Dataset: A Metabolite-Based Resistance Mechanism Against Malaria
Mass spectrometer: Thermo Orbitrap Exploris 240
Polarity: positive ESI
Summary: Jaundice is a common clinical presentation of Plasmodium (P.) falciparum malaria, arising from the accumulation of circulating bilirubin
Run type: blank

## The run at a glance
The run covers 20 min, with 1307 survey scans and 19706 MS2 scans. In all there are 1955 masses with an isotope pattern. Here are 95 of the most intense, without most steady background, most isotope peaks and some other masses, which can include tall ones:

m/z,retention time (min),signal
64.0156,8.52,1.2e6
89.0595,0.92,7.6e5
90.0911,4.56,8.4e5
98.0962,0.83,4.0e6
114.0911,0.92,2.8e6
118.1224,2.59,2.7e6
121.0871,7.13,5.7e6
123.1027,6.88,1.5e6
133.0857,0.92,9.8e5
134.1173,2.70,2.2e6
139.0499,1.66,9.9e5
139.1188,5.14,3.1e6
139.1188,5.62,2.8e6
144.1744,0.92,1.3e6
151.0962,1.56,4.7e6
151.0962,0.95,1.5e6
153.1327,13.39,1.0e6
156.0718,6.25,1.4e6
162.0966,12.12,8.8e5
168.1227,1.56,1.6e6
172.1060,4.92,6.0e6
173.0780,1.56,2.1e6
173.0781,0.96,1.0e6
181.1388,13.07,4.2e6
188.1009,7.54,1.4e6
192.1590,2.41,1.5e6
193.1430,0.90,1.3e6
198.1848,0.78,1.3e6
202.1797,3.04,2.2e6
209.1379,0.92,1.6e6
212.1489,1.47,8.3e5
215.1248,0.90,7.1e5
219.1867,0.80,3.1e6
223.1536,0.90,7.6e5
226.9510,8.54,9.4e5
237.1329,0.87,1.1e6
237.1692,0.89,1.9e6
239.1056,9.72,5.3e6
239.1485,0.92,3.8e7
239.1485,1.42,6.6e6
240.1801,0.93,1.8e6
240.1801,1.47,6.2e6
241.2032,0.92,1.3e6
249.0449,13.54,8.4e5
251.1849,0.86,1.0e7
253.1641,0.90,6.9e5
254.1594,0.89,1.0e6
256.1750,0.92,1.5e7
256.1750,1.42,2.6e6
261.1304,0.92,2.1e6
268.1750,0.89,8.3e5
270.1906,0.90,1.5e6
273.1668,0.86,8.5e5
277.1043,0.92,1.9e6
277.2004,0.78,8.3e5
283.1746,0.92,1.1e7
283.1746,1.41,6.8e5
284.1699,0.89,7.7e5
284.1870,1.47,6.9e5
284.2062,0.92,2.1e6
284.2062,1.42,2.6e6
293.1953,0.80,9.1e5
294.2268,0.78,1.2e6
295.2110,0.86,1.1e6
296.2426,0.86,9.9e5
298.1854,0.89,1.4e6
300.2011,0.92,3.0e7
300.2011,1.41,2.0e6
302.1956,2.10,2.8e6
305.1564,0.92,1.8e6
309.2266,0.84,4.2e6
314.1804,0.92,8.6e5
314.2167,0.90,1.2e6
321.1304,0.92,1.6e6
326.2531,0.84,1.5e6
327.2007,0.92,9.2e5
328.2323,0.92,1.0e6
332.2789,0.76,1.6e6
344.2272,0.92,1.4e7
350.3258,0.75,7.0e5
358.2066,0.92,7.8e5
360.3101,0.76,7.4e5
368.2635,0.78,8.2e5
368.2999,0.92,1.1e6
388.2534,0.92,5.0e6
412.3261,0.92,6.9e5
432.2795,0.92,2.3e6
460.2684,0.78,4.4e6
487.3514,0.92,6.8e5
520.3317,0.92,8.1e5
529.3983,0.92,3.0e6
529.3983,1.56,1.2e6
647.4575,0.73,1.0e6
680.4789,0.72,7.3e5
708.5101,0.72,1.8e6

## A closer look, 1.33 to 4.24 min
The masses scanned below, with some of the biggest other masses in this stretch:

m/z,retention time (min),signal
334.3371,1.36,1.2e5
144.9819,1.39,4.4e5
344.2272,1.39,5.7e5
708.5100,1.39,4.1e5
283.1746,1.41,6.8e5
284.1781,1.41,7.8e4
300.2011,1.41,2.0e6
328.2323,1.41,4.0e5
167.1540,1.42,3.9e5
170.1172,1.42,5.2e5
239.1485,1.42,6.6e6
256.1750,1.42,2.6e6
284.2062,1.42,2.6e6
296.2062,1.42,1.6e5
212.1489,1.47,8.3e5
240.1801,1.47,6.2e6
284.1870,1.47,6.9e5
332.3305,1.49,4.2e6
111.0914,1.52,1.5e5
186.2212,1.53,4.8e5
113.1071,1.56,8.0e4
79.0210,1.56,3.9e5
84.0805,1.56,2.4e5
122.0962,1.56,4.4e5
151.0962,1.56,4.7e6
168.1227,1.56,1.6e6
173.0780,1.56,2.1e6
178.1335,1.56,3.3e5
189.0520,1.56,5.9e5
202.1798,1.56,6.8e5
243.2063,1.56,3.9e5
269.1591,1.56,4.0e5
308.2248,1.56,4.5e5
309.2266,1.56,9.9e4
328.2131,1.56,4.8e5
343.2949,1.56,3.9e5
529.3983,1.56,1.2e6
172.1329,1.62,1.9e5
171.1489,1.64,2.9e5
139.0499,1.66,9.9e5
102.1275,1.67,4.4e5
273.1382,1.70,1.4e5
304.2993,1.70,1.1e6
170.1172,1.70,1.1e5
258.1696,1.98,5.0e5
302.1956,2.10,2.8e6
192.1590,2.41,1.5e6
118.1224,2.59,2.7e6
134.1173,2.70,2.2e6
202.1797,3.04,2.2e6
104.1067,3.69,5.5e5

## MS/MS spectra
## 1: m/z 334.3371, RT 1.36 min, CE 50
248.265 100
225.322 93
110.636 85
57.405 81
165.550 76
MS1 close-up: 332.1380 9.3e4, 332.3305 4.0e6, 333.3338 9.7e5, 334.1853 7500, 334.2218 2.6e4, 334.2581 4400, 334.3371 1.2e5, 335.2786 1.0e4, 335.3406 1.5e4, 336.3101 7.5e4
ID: Best ion formula, uncertain: C23H42N+. What was isolated is the M+2 isotope of that ion.

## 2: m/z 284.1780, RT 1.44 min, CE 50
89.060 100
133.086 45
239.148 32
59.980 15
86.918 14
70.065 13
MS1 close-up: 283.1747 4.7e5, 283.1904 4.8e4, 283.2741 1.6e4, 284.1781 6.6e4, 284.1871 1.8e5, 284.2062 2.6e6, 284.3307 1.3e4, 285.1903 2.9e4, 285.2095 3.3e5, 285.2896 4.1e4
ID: No confident formula. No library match. The spectrum may be mixed.

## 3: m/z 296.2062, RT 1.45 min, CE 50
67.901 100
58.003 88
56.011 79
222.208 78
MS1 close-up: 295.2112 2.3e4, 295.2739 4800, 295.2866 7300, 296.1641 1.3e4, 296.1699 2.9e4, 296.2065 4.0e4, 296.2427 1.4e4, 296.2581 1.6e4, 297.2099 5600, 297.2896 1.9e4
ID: Best ion formula, uncertain: C13H30NO6+. May be an in-source fragment. Much of the strong signal is not assigned to this ion. The spectrum may be mixed.

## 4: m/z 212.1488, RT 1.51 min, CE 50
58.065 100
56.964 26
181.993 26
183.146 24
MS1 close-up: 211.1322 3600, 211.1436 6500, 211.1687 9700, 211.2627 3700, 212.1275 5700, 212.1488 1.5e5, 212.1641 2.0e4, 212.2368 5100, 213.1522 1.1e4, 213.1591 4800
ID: Best ion formula, uncertain: C8H22NO5+. This scan alone may not settle the call.
Fragment ions:
- m/z 58.065 C3H8N+

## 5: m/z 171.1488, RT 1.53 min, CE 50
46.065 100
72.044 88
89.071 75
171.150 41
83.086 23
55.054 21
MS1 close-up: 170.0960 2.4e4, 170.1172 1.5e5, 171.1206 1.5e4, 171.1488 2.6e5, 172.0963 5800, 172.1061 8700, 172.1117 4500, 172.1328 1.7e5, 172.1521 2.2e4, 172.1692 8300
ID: Composition C9H19N2O+; not identified further.
Fragment ions:
- m/z 46.065 C2H8N+ (C7H11NO lost)
- m/z 55.054 C4H7+ (C5H12N2O lost)
- m/z 72.044 C3H6NO+ (C6H13N lost)
- m/z 83.086 C6H11+ (C3H8N2O lost)
- m/z 89.071 C3H9N2O+ (C6H10 lost)
- m/z 171.150 precursor

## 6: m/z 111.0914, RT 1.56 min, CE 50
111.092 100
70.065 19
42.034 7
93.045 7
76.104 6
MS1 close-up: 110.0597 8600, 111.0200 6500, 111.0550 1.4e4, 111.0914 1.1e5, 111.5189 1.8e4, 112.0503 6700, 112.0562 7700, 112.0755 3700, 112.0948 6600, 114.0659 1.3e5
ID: Composition C6H11N2+; not identified further.
Fragment ions:
- m/z 42.034 C2H4N+ (C4H7N lost)
- m/z 70.065 C4H8N+ (C2H3N lost)
- m/z 111.092 precursor

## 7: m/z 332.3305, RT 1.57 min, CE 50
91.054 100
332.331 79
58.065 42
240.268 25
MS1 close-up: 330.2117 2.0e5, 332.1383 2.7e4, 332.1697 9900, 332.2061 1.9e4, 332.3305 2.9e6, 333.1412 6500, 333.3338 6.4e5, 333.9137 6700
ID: Benzyl-dimethyl-tetradecylammonium, CCCCCCCCCCCCCC[N+](C)(C)Cc1ccccc1 or a close isomer (C23H42N, [M]+). Likely class: Benzene and substituted derivatives.
Fragment ions:
- m/z 58.065 C3H8N+
- m/z 91.054 C7H7+
- m/z 240.268 C16H34N+ (C7H8 lost)
- m/z 332.331 precursor

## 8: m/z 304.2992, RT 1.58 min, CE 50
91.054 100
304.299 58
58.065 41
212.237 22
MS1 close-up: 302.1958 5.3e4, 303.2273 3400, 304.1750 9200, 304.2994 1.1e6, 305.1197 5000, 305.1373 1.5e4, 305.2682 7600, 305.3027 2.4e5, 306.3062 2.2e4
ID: Composition C21H38N+; not identified further. Likely class: Benzene and substituted derivatives.
Fragment ions:
- m/z 58.065 C3H8N+
- m/z 91.054 C7H7+
- m/z 212.237 C14H30N+ (C7H8 lost)
- m/z 304.299 precursor

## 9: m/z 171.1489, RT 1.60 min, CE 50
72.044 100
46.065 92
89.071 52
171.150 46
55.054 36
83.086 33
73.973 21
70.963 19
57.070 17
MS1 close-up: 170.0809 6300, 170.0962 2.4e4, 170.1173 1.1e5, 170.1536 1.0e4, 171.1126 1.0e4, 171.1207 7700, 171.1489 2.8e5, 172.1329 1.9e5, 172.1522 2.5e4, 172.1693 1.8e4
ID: C9H18N2O, seen as [M+H]+; assigned to 3-Cyclohexyl-1,1-dimethylurea, CN(C)C(=O)NC1CCCCC1.
Candidates for C9H18N2O [M+H]+, with the chance of each:
- 3-Cyclohexyl-1,1-dimethylurea, CN(C)C(=O)NC1CCCCC1 (0.91)
- other (0.09)
Fragment ions:
- m/z 46.065 C2H8N+ (C7H11NO lost)
- m/z 55.054 C4H7+ (C5H12N2O lost)
- m/z 57.070 C4H9+ (C5H10N2O lost)
- m/z 72.044 C3H6NO+ (C6H13N lost)
- m/z 83.086 C6H11+ (C3H8N2O lost)
- m/z 89.071 C3H9N2O+ (C6H10 lost)
- m/z 171.150 precursor

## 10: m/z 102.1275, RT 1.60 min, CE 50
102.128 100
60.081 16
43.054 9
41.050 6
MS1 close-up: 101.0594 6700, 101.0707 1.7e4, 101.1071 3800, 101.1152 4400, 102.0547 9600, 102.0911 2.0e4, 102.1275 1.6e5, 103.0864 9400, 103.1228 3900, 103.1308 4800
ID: Composition C6H16N+; not identified further. Likely class: Organonitrogen compounds.
Fragment ions:
- m/z 43.054 C3H7+ (C3H9N lost)
- m/z 60.081 C3H10N+ (C3H6 lost)
- m/z 102.128 precursor

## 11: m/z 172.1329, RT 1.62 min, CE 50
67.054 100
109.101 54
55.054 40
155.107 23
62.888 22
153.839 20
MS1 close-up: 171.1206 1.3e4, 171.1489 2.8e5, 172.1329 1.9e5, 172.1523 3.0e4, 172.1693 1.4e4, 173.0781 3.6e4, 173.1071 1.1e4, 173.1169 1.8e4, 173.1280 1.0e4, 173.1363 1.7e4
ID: Composition C9H18NO2+; not identified further.
Fragment ions:
- m/z 55.054 C4H7+ (C5H11NO2 lost)
- m/z 67.054 C5H7+ (C4H11NO2 lost)
- m/z 109.101 C8H13+ (CH5NO2 lost)
- m/z 155.107 C9H15O2+ (NH3 lost)

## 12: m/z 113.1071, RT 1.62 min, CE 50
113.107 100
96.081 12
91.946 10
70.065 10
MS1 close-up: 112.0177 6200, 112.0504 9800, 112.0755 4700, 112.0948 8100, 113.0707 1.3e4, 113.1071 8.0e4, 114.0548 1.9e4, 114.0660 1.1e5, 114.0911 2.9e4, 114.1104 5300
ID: Composition C6H13N2+; not identified further.
Fragment ions:
- m/z 70.065 C4H8N+ (C2H5N lost)
- m/z 96.081 C6H10N+ (NH3 lost)
- m/z 113.107 precursor

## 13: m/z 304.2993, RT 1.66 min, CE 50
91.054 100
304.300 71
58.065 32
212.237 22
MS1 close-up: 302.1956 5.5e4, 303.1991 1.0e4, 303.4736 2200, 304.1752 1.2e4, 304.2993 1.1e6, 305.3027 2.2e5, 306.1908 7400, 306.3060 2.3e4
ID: Composition C21H38N+; not identified further. Likely class: Benzene and substituted derivatives.
Fragment ions:
- m/z 58.065 C3H8N+
- m/z 91.054 C7H7+
- m/z 212.237 C14H30N+ (C7H8 lost)
- m/z 304.300 precursor

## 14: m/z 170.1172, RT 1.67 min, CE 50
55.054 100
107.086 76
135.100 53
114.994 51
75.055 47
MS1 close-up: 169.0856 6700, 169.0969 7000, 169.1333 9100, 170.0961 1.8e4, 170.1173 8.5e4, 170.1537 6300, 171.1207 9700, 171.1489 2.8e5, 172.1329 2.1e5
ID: Composition C9H16NO2+; not identified further.
Fragment ions:
- m/z 55.054 C4H7+ (C5H9NO2 lost)
- m/z 107.086 C8H11+ (CH5NO2 lost)

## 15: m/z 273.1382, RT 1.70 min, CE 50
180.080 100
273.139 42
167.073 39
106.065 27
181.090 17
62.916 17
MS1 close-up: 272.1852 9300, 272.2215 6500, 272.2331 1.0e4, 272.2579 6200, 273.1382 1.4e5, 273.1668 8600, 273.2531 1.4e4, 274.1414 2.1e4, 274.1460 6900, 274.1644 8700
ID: C19H17N2+; most likely C19H16N2 as [M+H]+. No structure assigned.
Fragment ions:
- m/z 106.065 C7H8N+ (C12H9N lost)
- m/z 167.073 C12H9N+•
- m/z 180.080 C13H10N+ (C6H7N lost)
- m/z 273.139 precursor

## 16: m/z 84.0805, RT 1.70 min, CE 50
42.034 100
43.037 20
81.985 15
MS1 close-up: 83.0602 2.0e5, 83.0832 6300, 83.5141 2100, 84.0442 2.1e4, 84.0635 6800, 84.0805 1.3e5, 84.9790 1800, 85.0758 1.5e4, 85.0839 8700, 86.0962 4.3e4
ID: Composition C5H10N+; not identified further. May be an in-source fragment.
Fragment ions:
- m/z 42.034 C2H4N+ (C3H6 lost)

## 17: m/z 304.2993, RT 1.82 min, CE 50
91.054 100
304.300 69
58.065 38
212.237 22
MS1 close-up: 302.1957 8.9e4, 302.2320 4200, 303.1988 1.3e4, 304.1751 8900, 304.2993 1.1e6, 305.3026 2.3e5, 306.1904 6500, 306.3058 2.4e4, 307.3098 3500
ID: Benzododecinium, CCCCCCCCCCCC[N+](C)(C)Cc1ccccc1 or a close isomer (C21H38N, [M]+). Likely class: Benzene and substituted derivatives.
Fragment ions:
- m/z 58.065 C3H8N+
- m/z 91.054 C7H7+
- m/z 212.237 C14H30N+ (C7H8 lost)
- m/z 304.300 precursor

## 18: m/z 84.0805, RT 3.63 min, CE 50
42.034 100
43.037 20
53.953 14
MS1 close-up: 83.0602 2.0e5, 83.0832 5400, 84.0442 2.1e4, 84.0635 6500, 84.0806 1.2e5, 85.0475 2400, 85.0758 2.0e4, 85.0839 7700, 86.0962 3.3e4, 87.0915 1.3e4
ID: Composition C5H10N+; not identified further. May be an in-source fragment.
Fragment ions:
- m/z 42.034 C2H4N+ (C3H6 lost)

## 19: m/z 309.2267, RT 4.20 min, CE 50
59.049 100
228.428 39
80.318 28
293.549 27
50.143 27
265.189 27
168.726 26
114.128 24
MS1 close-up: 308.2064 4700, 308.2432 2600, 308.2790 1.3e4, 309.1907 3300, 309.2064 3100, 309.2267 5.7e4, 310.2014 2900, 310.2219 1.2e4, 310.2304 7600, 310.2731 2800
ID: Composition C15H33O6+; not identified further. Much of the strong signal is not assigned to this ion.

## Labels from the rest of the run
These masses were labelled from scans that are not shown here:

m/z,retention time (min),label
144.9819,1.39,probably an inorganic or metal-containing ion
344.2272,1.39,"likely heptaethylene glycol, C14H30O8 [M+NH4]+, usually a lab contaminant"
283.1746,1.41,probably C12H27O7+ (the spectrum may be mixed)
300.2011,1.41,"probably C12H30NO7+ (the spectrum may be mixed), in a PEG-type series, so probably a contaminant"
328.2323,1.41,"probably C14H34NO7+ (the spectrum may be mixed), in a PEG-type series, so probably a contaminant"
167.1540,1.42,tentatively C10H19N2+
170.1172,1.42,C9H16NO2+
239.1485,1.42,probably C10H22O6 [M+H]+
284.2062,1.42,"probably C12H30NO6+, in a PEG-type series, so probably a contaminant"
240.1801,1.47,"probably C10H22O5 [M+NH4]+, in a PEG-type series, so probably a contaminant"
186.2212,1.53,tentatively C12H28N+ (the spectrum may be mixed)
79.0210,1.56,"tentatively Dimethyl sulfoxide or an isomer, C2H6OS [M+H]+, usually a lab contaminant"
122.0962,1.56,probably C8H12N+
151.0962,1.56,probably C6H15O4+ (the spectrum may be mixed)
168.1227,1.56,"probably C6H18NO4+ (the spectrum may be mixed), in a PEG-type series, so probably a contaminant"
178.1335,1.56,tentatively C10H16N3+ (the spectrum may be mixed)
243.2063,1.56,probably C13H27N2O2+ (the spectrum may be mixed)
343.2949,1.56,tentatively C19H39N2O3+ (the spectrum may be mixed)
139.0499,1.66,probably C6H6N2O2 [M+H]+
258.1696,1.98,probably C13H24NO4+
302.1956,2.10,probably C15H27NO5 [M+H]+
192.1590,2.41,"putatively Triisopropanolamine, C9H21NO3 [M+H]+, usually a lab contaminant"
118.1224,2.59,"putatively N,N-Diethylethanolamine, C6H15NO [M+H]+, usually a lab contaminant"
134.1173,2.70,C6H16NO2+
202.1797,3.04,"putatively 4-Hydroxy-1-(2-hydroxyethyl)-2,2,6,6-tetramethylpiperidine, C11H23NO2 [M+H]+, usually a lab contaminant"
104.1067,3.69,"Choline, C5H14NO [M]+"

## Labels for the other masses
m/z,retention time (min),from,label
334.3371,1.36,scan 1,perhaps an isotope peak of C23H42N+
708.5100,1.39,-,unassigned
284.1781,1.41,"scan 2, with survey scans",probably an isotope peak of 283.1746
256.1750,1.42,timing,probably [M+NH4]+ of the molecule that gives 239.1485 (C10H22O6)
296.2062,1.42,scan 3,"tentatively C13H30NO6+ (the spectrum may be mixed), in a PEG-type series, so probably a contaminant"
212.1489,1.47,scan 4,"tentatively C8H22NO5+, in a PEG-type series, so probably a contaminant"
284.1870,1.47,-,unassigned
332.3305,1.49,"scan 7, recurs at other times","Benzyl-dimethyl-tetradecylammonium or an isomer, C23H42N [M]+, usually a lab contaminant (perhaps background, or a peak's tail)"
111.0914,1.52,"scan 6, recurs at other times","C6H11N2+ (perhaps background, or a peak's tail)"
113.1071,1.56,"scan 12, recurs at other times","C6H13N2+ (perhaps background, or a peak's tail)"
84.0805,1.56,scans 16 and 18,C5H10N+
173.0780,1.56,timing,probably [M+Na]+ of the molecule that gives 151.0962 (C6H14O4)
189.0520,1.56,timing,probably [M+K]+ of the molecule that gives 151.0962 (C6H14O4)
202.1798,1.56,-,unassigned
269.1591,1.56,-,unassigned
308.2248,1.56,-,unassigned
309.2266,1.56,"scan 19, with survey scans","probably an isotope peak of 308.2248, and not the ion that its scan alone suggests"
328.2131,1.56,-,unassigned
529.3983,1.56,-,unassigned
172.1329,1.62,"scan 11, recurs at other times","C9H18NO2+ (perhaps background, or a peak's tail)"
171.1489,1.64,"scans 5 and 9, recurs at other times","3-Cyclohexyl-1,1-dimethylurea, C9H18N2O [M+H]+ (perhaps background, or a peak's tail)"
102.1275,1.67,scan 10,C6H16N+
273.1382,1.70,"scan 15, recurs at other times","probably C19H16N2 [M+H]+ (perhaps background, or a peak's tail)"
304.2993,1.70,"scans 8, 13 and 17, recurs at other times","Benzododecinium or an isomer, C21H38N [M]+, usually a lab contaminant (perhaps background, or a peak's tail)"
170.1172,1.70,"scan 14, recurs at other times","C9H16NO2+ (perhaps background, or a peak's tail)"

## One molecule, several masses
- At 1.42 min, 2 masses probably come from one molecule, C10H22O6: 239.1485 [M+H]+ and 256.1750 [M+NH4]+.
- At 1.56 min, 3 masses probably come from one molecule, C6H14O4: 151.0962 [M+H]+, 173.0780 [M+Na]+ and 189.0520 [M+K]+.